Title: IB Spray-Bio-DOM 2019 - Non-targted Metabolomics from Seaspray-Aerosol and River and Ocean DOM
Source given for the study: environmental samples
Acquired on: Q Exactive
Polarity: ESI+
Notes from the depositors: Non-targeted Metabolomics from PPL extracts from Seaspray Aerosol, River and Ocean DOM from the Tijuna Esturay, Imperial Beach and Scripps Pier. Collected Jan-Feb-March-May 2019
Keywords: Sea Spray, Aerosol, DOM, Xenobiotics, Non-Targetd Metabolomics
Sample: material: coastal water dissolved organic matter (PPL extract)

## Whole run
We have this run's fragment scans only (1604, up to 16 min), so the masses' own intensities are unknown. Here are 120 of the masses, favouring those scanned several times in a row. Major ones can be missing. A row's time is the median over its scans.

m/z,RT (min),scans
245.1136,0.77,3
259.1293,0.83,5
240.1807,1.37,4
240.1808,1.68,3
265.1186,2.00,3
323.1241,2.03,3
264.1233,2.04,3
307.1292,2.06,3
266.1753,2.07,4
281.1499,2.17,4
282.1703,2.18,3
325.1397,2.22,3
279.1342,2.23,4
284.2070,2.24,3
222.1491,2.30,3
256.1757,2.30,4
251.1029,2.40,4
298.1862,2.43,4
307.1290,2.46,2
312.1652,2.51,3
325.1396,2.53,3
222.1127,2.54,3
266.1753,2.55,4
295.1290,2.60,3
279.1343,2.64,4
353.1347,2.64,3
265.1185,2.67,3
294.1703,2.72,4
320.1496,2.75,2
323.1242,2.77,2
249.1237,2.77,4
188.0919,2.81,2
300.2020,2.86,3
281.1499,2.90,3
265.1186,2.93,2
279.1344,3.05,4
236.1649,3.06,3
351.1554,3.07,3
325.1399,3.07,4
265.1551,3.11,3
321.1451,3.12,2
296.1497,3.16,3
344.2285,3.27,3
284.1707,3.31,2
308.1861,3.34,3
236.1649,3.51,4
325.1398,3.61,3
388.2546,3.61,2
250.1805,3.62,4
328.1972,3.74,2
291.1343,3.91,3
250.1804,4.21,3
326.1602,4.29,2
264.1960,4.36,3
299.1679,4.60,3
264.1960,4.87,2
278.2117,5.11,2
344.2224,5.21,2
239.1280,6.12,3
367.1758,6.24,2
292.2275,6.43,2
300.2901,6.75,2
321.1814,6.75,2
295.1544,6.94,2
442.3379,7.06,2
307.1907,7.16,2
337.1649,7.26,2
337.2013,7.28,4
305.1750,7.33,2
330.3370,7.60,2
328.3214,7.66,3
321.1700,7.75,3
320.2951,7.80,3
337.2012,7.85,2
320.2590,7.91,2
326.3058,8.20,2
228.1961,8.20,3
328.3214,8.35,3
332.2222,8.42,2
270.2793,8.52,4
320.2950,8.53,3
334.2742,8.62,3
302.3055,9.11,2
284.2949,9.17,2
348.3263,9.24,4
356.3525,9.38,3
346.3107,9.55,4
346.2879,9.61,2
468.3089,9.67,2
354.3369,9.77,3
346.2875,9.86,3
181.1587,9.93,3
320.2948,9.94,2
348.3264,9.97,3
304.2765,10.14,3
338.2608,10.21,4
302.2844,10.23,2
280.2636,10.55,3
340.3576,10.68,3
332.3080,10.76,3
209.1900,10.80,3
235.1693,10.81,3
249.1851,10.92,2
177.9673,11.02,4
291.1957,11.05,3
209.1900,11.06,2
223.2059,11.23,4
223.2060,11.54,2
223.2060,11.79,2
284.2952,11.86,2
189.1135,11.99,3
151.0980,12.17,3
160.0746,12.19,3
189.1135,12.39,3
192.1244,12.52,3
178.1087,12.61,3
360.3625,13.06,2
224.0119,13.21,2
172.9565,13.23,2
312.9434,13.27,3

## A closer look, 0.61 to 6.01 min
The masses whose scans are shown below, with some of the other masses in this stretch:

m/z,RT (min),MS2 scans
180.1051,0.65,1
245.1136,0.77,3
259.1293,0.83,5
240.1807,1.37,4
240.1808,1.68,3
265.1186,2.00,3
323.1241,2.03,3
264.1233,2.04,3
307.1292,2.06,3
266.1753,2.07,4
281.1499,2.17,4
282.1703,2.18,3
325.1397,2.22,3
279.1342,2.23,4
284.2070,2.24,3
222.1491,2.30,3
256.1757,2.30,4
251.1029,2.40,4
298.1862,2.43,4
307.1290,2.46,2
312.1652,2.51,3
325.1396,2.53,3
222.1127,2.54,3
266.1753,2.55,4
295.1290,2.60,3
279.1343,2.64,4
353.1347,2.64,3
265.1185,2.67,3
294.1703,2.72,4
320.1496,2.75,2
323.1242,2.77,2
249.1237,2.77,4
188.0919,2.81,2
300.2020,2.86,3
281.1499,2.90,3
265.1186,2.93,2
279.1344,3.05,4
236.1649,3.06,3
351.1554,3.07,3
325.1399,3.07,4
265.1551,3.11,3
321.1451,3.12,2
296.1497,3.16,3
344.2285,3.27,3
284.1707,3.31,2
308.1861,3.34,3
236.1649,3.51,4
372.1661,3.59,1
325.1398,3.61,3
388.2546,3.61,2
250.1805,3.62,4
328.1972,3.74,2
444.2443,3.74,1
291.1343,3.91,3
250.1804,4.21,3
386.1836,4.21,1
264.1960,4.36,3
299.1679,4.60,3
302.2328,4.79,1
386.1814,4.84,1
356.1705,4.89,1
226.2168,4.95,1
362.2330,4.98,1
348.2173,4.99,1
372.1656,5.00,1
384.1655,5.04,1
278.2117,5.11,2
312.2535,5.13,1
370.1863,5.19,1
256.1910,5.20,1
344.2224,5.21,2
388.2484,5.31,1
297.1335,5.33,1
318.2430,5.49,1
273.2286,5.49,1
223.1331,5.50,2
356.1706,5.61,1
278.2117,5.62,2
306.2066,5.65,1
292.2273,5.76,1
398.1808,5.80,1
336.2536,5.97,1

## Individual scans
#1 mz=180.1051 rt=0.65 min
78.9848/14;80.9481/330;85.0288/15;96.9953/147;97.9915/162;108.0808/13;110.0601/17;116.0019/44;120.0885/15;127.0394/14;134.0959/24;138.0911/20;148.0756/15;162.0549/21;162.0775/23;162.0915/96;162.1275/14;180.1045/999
Formula: undetermined. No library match.

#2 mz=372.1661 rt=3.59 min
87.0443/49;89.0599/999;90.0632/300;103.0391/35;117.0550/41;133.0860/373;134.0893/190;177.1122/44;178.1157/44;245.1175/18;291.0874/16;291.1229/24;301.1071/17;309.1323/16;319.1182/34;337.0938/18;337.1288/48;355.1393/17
Best ion formula, uncertain: C17H26NO8+. This scan alone may not settle the call.
Peak assignments: 87.0443 C4H7O2+ | 89.0599 C4H9O2+ | 117.0550 C5H9O3+ | 133.0860 C6H13O3+ | 177.1122 C8H17O4+ | 337.1288 C17H21O7+ (H2O + NH3 lost)

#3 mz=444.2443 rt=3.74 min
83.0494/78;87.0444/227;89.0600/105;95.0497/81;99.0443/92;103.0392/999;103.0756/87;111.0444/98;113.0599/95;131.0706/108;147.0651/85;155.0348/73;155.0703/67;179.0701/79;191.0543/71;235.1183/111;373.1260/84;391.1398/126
Best ion formula, uncertain: C18H38NO11+.
Peak assignments: 83.0494 C5H7O+ | 87.0444 C4H7O2+ | 89.0600 C4H9O2+ | 95.0497 C6H7O+ | 99.0443 C5H7O2+ | 103.0392 C4H7O3+ | 103.0756 C5H11O2+ | 111.0444 C6H7O2+ | 113.0599 C6H9O2+ | 131.0706 C6H11O3+ | 147.0651 C6H11O4+ | 155.0348 C7H7O4+ | 155.0703 C8H11O3+ | 179.0701 C10H11O3+ | 191.0543 C7H11O6+ | 235.1183 C10H19O6+

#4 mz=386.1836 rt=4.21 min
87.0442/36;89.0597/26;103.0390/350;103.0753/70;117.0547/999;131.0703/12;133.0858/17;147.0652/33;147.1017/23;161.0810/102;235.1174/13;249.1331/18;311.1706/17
By mass alone: 161.0810 C7H13O4+, 117.0547 C5H9O3+, 103.0753 C5H11O2+, 103.0390 C4H7O3+. Ranked ion formulas (unconfirmed): C15H32NO8S+, score 0.19. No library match.

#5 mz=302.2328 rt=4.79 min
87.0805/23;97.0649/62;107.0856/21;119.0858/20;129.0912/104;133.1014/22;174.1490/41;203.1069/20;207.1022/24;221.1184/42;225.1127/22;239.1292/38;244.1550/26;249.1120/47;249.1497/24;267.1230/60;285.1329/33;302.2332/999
Best ion formula, uncertain: C16H32NO4+.
Peak assignments: 87.0805 C5H11O+ | 97.0649 C6H9O+ | 107.0856 C8H11+ | 119.0858 C9H11+ | 129.0912 C7H13O2+ | 133.1014 C10H13+ | 174.1490 C9H20NO2+ | 244.1550 C12H22NO4+ (C4H10 lost) | 302.2332 C16H32NO4+ (precursor)

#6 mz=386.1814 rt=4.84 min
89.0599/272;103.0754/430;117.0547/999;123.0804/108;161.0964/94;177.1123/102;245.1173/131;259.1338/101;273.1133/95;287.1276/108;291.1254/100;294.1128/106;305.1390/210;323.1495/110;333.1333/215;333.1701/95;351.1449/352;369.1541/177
Ion C18H28NO8+, likely [M+NH4]+ of C18H24O8; structure open.
Peak assignments: 89.0599 C4H9O2+ | 103.0754 C5H11O2+ | 117.0547 C5H9O3+ | 123.0804 C8H11O+ | 161.0964 C11H13O+ | 177.1123 C8H17O4+ | 245.1173 C15H17O3+ | 259.1338 C16H19O3+ | 273.1133 C16H17O4+ | 287.1276 C17H19O4+ | 305.1390 C17H21O5+ | 323.1495 C17H23O6+ (CH5NO2 lost) | 333.1333 C18H21O6+ (2 H2O + NH3 lost) | 351.1449 C18H23O7+ (H2O + NH3 lost) | 369.1541 C18H25O8+ (NH3 lost)

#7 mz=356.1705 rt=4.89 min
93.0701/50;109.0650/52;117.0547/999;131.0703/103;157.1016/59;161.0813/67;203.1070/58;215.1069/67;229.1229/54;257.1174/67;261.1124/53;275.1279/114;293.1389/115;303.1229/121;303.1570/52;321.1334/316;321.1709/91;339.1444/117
Composition C17H26NO7+; not identified further.
Peak assignments: 93.0701 C7H9+ | 109.0650 C7H9O+ | 117.0547 C5H9O3+ | 131.0703 C6H11O3+ | 157.1016 C12H13+ | 161.0813 C7H13O4+ | 203.1070 C13H15O2+ | 215.1069 C14H15O2+ | 229.1229 C15H17O2+ | 257.1174 C16H17O3+ | 261.1124 C15H17O4+ | 275.1279 C16H19O4+ | 293.1389 C16H21O5+ (CH5NO2 lost) | 303.1229 C17H19O5+ (2 H2O + NH3 lost) | 321.1334 C17H21O6+ (H2O + NH3 lost) | 339.1444 C17H23O7+ (NH3 lost)

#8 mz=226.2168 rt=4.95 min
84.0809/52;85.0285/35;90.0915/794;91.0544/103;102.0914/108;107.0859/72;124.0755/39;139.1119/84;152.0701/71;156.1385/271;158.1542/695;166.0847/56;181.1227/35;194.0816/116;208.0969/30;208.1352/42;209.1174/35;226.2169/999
Composition C14H28NO+; not identified further.
Peak assignments: 84.0809 C5H10N+ | 90.0915 C4H12NO+ | 91.0544 C7H7+ | 102.0914 C5H12NO+ | 107.0859 C8H11+ | 139.1119 C9H15O+ (C5H13N lost) | 156.1385 C9H18NO+ (C5H10 lost) | 158.1542 C9H20NO+ (C5H8 lost) | 226.2169 C14H28NO+ (precursor)

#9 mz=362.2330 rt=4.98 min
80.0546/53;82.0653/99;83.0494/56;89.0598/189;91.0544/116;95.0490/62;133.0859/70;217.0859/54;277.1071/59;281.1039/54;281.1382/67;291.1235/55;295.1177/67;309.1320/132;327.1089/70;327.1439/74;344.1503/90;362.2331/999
Composition C21H32NO4+; not identified further.
Peak assignments: 82.0653 C5H8N+ | 83.0494 C5H7O+ | 91.0544 C7H7+ | 95.0490 C6H7O+ | 217.0859 C13H13O3+ | 362.2331 C21H32NO4+ (precursor)

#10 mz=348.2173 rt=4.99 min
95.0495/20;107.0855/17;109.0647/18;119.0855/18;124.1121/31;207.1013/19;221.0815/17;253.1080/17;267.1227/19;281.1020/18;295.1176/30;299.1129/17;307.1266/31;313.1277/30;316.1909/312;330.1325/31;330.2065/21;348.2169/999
Composition C20H30NO4+; not identified further.
Peak assignments: 95.0495 C6H7O+ | 107.0855 C8H11+ | 109.0647 C7H9O+ | 119.0855 C9H11+ | 124.1121 C8H14N+ | 207.1013 C12H15O3+ | 221.0815 C12H13O4+ | 316.1909 C19H26NO3+ (CH4O lost) | 330.2065 C20H28NO3+ (H2O lost) | 348.2169 C20H30NO4+ (precursor)

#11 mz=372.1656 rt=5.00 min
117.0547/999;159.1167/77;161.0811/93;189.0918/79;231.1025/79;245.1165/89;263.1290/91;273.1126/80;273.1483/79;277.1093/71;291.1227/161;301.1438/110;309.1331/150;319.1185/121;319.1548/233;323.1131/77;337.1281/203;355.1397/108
Ion C17H26NO8+, likely [M+NH4]+ of C17H22O8; structure open. This scan alone may not settle the call.
Peak assignments: 117.0547 C5H9O3+ | 159.1167 C12H15+ | 161.0811 C7H13O4+ | 189.0918 C12H13O2+ | 231.1025 C14H15O3+ | 263.1290 C15H19O4+ | 273.1126 C16H17O4+ | 291.1227 C16H19O5+ | 309.1331 C16H21O6+ (CH5NO2 lost) | 319.1185 C17H19O6+ (2 H2O + NH3 lost) | 323.1131 C16H19O7+ | 337.1281 C17H21O7+ (H2O + NH3 lost) | 355.1397 C17H23O8+ (NH3 lost)

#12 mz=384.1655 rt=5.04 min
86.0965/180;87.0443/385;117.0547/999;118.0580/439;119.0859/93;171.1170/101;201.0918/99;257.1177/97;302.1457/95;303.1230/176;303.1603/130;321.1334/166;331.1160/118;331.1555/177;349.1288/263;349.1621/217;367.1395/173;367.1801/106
Ion C18H26NO8+, likely [M+NH4]+ of C18H22O8; structure open.
Chance of each structure for C18H22O8 [M+NH4]+: CC(O)C1OC(=O)CC2=C1C(O)C1OC(=O)C3(C)C(O)C4OC4C2(C)C13, p=15% | other, p=85%
Peak assignments: 87.0443 C4H7O2+ | 117.0547 C5H9O3+ | 119.0859 C9H11+ | 171.1170 C13H15+ | 201.0918 C13H13O2+ | 257.1177 C16H17O3+ | 303.1230 C17H19O5+ | 321.1334 C17H21O6+ (CH5NO2 lost) | 349.1288 C18H21O7+ (H2O + NH3 lost) | 367.1395 C18H23O8+ (NH3 lost)

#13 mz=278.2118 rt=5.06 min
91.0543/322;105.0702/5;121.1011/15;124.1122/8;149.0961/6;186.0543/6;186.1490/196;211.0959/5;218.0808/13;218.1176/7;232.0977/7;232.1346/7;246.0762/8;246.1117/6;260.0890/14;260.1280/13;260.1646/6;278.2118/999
Composition C17H28NO2+; not identified further.
Chance of each structure: C[N+](C)(CCCCCCCC(=O)O)Cc1ccccc1 as [M]+ (in silico), p=11% | 10-(benzylamino)decanoic acid, O=C(O)CCCCCCCCCNCc1ccccc1 as [M+H]+, p=5% | other, p=84%
Peak assignments: 91.0543 C7H7+ | 121.1011 C9H13+ | 186.1490 C10H20NO2+ (C7H8 lost) | 278.2118 C17H28NO2+ (precursor)

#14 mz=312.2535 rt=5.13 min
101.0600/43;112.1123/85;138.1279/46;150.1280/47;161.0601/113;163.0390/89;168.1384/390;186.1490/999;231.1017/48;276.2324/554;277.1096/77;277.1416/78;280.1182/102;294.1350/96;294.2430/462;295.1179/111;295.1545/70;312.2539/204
Ion C18H34NO3+, likely [M+H]+ of C18H33NO3; structure open.
Peak assignments: 101.0600 C5H9O2+ | 112.1123 C7H14N+ | 138.1279 C9H16N+ | 150.1280 C10H16N+ | 168.1384 C10H18NO+ | 186.1490 C10H20NO2+ | 276.2324 C18H30NO+ (2 H2O lost) | 294.2430 C18H32NO2+ (H2O lost) | 312.2539 C18H34NO3+ (precursor)

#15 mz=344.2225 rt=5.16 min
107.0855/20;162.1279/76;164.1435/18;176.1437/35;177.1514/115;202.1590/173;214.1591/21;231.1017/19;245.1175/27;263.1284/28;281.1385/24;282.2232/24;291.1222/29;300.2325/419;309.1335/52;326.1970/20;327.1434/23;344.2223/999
Composition C21H30NO3+; not identified further.
Peak assignments: 107.0855 C8H11+ | 162.1279 C11H16N+ | 164.1435 C11H18N+ | 176.1437 C12H18N+ | 177.1514 C12H19N+• | 202.1590 C14H20N+ | 214.1591 C15H20N+ | 231.1017 C14H15O3+ | 245.1175 C15H17O3+ (C6H13N lost) | 300.2325 C20H30NO+ (CO2 lost) | 344.2223 C21H30NO3+ (precursor)

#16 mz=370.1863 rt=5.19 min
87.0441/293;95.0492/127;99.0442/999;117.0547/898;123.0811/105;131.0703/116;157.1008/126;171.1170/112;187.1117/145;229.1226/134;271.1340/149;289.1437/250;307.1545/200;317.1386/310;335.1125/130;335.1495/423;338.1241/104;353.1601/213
Ion C18H28NO7+, likely [M+NH4]+ of C18H24O7; structure open.
Chance of each structure for C18H24O7 [M+NH4]+: CC1C(=O)OC2CC34C5CC(C(C)(C)C)C3C(O)OC4(C(=O)O5)C21O, p=8% | C=C(C)C1C2OC(=O)C1C1(O)C3OC3C3(CCC(C)(O)O3)C1(C)C2O, p=6% | other, p=86%
Peak assignments: 87.0441 C4H7O2+ | 95.0492 C6H7O+ | 99.0442 C5H7O2+ | 117.0547 C5H9O3+ | 123.0811 C8H11O+ | 131.0703 C6H11O3+ | 157.1008 C12H13+ | 171.1170 C13H15+ | 187.1117 C13H15O+ | 229.1226 C15H17O2+ | 271.1340 C17H19O3+ | 289.1437 C17H21O4+ | 307.1545 C17H23O5+ (CH5NO2 lost) | 317.1386 C18H21O5+ (2 H2O + NH3 lost) | 335.1495 C18H23O6+ (H2O + NH3 lost) | 353.1601 C18H25O7+ (NH3 lost)

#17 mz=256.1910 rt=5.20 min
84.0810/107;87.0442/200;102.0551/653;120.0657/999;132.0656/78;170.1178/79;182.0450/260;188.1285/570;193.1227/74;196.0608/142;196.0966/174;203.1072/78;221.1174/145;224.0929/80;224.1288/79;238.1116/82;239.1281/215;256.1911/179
Composition C14H26NO3+; not identified further.
Peak assignments: 84.0810 C5H10N+ | 87.0442 C4H7O2+ | 102.0551 C4H8NO2+ | 120.0657 C4H10NO3+ | 132.0656 C5H10NO3+ | 170.1178 C9H16NO2+ (C5H10O lost) | 188.1285 C9H18NO3+ (C5H8 lost) | 193.1227 C12H17O2+ | 256.1911 C14H26NO3+ (precursor)

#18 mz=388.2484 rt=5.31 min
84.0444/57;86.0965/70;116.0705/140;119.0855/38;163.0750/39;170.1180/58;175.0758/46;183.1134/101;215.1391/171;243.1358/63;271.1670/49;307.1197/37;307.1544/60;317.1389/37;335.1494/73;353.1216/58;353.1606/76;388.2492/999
Best ion formula, uncertain: C23H34NO4+.
Chance of each structure for C23H30O4 [M+NH4]+: Nestoron, C=C1CC2C3CCC4=CC(=O)CCC4C3CCC2(C)C1(OC(C)=O)C(C)=O, p=24% | other, p=76%
Peak assignments: 84.0444 C4H6NO+ | 86.0965 C5H12N+ | 116.0705 C5H10NO2+ | 119.0855 C9H11+ | 163.0750 C10H11O2+ | 170.1180 C9H16NO2+ | 175.0758 C11H11O2+ | 388.2492 C23H34NO4+ (precursor)

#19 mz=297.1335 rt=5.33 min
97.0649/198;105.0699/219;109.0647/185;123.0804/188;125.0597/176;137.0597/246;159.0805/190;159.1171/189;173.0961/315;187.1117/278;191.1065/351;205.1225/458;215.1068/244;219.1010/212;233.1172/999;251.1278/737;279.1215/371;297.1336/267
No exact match. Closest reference: artemisinin, CC1CCC2C(C)C(=O)OC3OC4(C)CCC1C32OO4 ([M+H-H2O]+ 265.1434), shifted by +31.9898 (+O2). That gives C15H21O6+. The formula is firmer than the structure.
Peak assignments: 97.0649 C6H9O+ | 105.0699 C8H9+ | 109.0647 C7H9O+ | 123.0804 C8H11O+ | 125.0597 C7H9O2+ | 137.0597 C8H9O2+ | 159.0805 C11H11O+ | 159.1171 C12H15+ | 173.0961 C12H13O+ | 187.1117 C13H15O+ | 191.1065 C12H15O2+ | 205.1225 C13H17O2+ (C2H4O4 lost) | 215.1068 C14H15O2+ | 219.1010 C13H15O3+ (C2H6O3 lost) | 233.1172 C14H17O3+ (CH2O2 + H2O lost) | 251.1278 C14H19O4+ (CH2O2 lost) | 297.1336 C15H21O6+ (precursor)

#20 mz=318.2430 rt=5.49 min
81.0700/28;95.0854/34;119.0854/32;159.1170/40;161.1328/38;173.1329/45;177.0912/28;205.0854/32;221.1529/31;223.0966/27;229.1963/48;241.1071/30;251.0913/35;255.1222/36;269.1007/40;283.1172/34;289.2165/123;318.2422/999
Composition C20H32NO2+; not identified further.
Peak assignments: 81.0700 C6H9+ | 95.0854 C7H11+ | 119.0854 C9H11+ | 159.1170 C12H15+ | 161.1328 C12H17+ | 173.1329 C13H17+ | 177.0912 C11H13O2+ | 221.1529 C14H21O2+ (C6H11N lost) | 229.1963 C17H25+ (C3H7NO2 lost) | 289.2165 C19H29O2+ (CH3N lost) | 318.2422 C20H32NO2+ (precursor)

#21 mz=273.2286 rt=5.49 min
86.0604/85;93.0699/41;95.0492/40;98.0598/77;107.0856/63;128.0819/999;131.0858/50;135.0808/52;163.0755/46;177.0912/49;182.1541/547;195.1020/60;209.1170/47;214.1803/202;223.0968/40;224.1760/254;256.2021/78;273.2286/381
Ion C13H29N4O2+, likely [M+H]+ of C13H28N4O2; structure open.
Chance of each structure for C13H28N4O2 [M+H]+: 3-carbamimidamido-N-(2-methoxyheptyl)-2-methylpropanamide, CCCCCC(CNC(=O)C(C)CNC(=N)N)OC, p=20% | CCCCCC(CNC(=O)C(C)CNC=NN)OC, p=17% | other, p=63%
Peak assignments: 86.0604 C4H8NO+ | 93.0699 C7H9+ | 98.0598 C5H8NO+ | 107.0856 C8H11+ | 128.0819 C5H10N3O+ | 131.0858 C10H11+ | 135.0808 C9H11O+ | 182.1541 C11H20NO+ (C2H9N3O lost) | 214.1803 C12H24NO2+ (CH5N3 lost) | 224.1760 C12H22N3O+ | 256.2021 C13H26N3O2+ (NH3 lost) | 273.2286 C13H29N4O2+ (precursor)

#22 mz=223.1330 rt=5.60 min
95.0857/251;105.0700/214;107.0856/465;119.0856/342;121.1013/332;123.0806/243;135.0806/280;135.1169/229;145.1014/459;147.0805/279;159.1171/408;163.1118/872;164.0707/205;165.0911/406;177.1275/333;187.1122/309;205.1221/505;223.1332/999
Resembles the [M+H]+ spectrum of parthenolide (C=C1C(=O)OC2C1CCC(C)=CCCC1(C)OC21, m/z 249.1485); the precursor differs by -C2H2. So [M+H]+ of C13H18O3. The formula is firmer than the structure.
Peak assignments: 95.0857 C7H11+ | 105.0700 C8H9+ | 107.0856 C8H11+ | 119.0856 C9H11+ | 121.1013 C9H13+ | 123.0806 C8H11O+ | 135.0806 C9H11O+ (C4H8O2 lost) | 135.1169 C10H15+ (C3H4O3 lost) | 145.1014 C11H13+ (C2H6O3 lost) | 147.0805 C10H11O+ (C3H8O2 lost) | 159.1171 C12H15+ (CH2O2 + H2O lost) | 163.1118 C11H15O+ (C2H4O2 lost) | 165.0911 C10H13O2+ (C3H6O lost) | 177.1275 C12H17O+ (CH2O2 lost) | 187.1122 C13H15O+ (2 H2O lost) | 205.1221 C13H17O2+ (H2O lost) | 223.1332 C13H19O3+ (precursor)

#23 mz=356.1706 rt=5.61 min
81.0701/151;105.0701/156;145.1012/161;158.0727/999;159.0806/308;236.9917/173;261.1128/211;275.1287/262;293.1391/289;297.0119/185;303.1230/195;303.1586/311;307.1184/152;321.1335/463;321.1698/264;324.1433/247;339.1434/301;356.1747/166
Ion C17H26NO7+, likely [M+NH4]+ of C17H22O7; structure open.
Peak assignments: 81.0701 C6H9+ | 105.0701 C8H9+ | 145.1012 C11H13+ | 158.0727 C11H10O+• | 159.0806 C11H11O+ | 261.1128 C15H17O4+ | 275.1287 C16H19O4+ | 293.1391 C16H21O5+ (CH5NO2 lost) | 303.1230 C17H19O5+ (2 H2O + NH3 lost) | 307.1184 C16H19O6+ | 321.1335 C17H21O6+ (H2O + NH3 lost) | 339.1434 C17H23O7+ (NH3 lost) | 356.1747 C17H26NO7+ (precursor)

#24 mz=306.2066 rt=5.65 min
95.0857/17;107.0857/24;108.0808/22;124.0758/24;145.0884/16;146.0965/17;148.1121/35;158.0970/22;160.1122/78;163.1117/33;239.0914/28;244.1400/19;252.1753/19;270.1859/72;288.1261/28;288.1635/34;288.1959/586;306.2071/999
Ion C18H28NO3+, likely [M+H]+ of C18H27NO3; structure open.
Peak assignments: 107.0857 C8H11+ | 124.0758 C7H10NO+ | 148.1121 C10H14N+ | 160.1122 C11H14N+ | 163.1117 C11H15O+ | 270.1859 C18H24NO+ (2 H2O lost) | 288.1959 C18H26NO2+ (H2O lost) | 306.2071 C18H28NO3+ (precursor)

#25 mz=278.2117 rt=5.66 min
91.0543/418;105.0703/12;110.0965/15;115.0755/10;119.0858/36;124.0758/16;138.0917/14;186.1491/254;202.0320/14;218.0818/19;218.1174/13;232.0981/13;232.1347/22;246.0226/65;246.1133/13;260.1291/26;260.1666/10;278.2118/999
Composition C17H28NO2+; not identified further.
Chance of each structure: C[N+](C)(CCCCCCCC(=O)O)Cc1ccccc1 as [M]+ (in silico), p=11% | 10-(benzylamino)decanoic acid, O=C(O)CCCCCCCCCNCc1ccccc1 as [M+H]+, p=5% | other, p=84%
Peak assignments: 91.0543 C7H7+ | 119.0858 C9H11+ | 186.1491 C10H20NO2+ (C7H8 lost) | 278.2118 C17H28NO2+ (precursor)

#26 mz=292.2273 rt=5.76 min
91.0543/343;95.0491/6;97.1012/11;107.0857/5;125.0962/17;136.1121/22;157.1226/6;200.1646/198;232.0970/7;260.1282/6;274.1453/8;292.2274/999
Ion C18H30NO2+, likely [M]+ of C18H30NO2; structure open.
Chance of each structure for C18H30NO2 [M]+: C[N+](C)(CCCCCCCCC(=O)O)Cc1ccccc1 (in silico), p=13% | other, p=87%
Peak assignments: 91.0543 C7H7+ | 125.0962 C8H13O+ | 136.1121 C9H14N+ | 200.1646 C11H22NO2+ (C7H8 lost) | 292.2274 C18H30NO2+ (precursor)

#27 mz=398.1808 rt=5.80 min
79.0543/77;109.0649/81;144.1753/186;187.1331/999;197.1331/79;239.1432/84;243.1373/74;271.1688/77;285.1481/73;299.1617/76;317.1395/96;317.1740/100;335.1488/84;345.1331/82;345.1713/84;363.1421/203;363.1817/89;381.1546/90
Ion C19H28NO8+, likely [M+NH4]+ of C19H24O8; structure open.
Peak assignments: 79.0543 C6H7+ | 109.0649 C7H9O+ | 187.1331 C10H19O3+ | 197.1331 C15H17+ | 239.1432 C17H19O+ | 243.1373 C16H19O2+ | 271.1688 C18H23O2+ | 285.1481 C18H21O3+ | 317.1395 C18H21O5+ | 335.1488 C18H23O6+ (CH5NO2 lost) | 345.1331 C19H21O6+ (2 H2O + NH3 lost) | 381.1546 C19H25O8+ (NH3 lost)

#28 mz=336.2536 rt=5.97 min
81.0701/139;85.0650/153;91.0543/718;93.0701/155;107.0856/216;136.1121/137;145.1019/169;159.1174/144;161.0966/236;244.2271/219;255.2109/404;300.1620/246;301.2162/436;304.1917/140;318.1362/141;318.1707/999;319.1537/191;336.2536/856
Best ion formula, uncertain: C20H34NO3+.
Peak assignments: 81.0701 C6H9+ | 85.0650 C5H9O+ | 91.0543 C7H7+ | 93.0701 C7H9+ | 107.0856 C8H11+ | 145.1019 C11H13+ | 159.1174 C12H15+ | 161.0966 C11H13O+ | 244.2271 C14H30NO2+ (C6H4O lost) | 255.2109 C19H27+ | 301.2162 C20H29O2+ (H2O + NH3 lost) | 336.2536 C20H34NO3+ (precursor)

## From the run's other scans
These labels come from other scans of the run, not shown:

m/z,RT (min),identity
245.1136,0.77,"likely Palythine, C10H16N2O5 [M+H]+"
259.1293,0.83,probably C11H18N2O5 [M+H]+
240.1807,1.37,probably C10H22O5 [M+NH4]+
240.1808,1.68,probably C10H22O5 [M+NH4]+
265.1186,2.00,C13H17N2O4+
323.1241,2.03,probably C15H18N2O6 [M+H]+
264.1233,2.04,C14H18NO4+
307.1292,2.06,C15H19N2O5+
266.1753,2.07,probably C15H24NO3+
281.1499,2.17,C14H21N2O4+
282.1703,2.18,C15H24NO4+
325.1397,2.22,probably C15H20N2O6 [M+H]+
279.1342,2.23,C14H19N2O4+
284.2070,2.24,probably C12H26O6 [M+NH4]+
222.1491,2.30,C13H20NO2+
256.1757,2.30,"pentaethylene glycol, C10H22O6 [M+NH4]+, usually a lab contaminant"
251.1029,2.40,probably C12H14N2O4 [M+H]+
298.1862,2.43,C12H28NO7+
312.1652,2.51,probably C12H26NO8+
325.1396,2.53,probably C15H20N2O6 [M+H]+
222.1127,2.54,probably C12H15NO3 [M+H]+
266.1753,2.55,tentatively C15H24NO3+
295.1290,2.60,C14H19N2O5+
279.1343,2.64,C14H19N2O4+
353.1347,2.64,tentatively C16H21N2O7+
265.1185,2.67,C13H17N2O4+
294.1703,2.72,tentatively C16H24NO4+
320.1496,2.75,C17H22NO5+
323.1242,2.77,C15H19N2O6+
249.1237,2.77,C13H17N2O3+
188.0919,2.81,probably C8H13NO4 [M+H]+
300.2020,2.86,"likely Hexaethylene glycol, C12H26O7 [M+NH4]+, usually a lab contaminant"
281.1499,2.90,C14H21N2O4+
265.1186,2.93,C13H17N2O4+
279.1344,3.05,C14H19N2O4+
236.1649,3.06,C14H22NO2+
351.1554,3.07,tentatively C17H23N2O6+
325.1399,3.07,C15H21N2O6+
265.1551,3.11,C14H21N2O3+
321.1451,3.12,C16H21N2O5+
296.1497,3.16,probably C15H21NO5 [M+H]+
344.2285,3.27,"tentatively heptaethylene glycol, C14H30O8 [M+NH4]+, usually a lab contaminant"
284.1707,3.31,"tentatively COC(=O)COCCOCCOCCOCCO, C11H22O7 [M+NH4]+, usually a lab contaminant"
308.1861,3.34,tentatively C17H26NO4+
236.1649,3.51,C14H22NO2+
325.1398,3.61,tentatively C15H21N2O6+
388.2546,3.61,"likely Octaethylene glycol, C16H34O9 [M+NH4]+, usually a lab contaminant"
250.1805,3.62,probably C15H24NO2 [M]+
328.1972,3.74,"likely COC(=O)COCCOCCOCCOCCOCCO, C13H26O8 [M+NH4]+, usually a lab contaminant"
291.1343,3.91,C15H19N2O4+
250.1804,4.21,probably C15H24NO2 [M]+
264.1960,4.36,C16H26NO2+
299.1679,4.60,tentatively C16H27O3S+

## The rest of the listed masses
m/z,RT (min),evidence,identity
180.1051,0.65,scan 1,unassigned
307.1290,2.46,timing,probably [M+H-H2O]+ of the molecule that gives 325.1396 (C15H20N2O6)
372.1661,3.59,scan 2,tentatively C17H26NO8+
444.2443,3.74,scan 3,tentatively C18H38NO11+
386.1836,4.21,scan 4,unassigned
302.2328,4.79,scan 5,tentatively C16H32NO4+
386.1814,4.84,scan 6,probably C18H24O8 [M+NH4]+
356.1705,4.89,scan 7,C17H26NO7+
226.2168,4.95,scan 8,C14H28NO+
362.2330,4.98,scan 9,C21H32NO4+
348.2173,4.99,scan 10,C20H30NO4+
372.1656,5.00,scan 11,probably C17H22O8 [M+NH4]+
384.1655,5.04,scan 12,probably C18H22O8 [M+NH4]+
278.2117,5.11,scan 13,C17H28NO2+
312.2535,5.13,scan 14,probably C18H33NO3 [M+H]+
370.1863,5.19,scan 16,probably C18H24O7 [M+NH4]+
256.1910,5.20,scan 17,C14H26NO3+
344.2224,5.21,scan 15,C21H30NO3+
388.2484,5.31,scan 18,tentatively C23H34NO4+
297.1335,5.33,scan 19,C15H21O6+
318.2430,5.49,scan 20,C20H32NO2+
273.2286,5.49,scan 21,probably C13H28N4O2 [M+H]+
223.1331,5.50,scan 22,probably C13H18O3 [M+H]+
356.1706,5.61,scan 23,probably C17H22O7 [M+NH4]+
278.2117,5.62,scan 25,C17H28NO2+
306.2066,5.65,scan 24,probably C18H27NO3 [M+H]+
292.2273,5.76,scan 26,probably C18H30NO2 [M]+
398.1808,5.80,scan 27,probably C19H24O8 [M+NH4]+
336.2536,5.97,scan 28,tentatively C20H34NO3+

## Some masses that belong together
- At 2.53 min, 2 masses probably come from one molecule, C15H20N2O6: 325.1396 [M+H]+ and 307.1290 [M+H-H2O]+.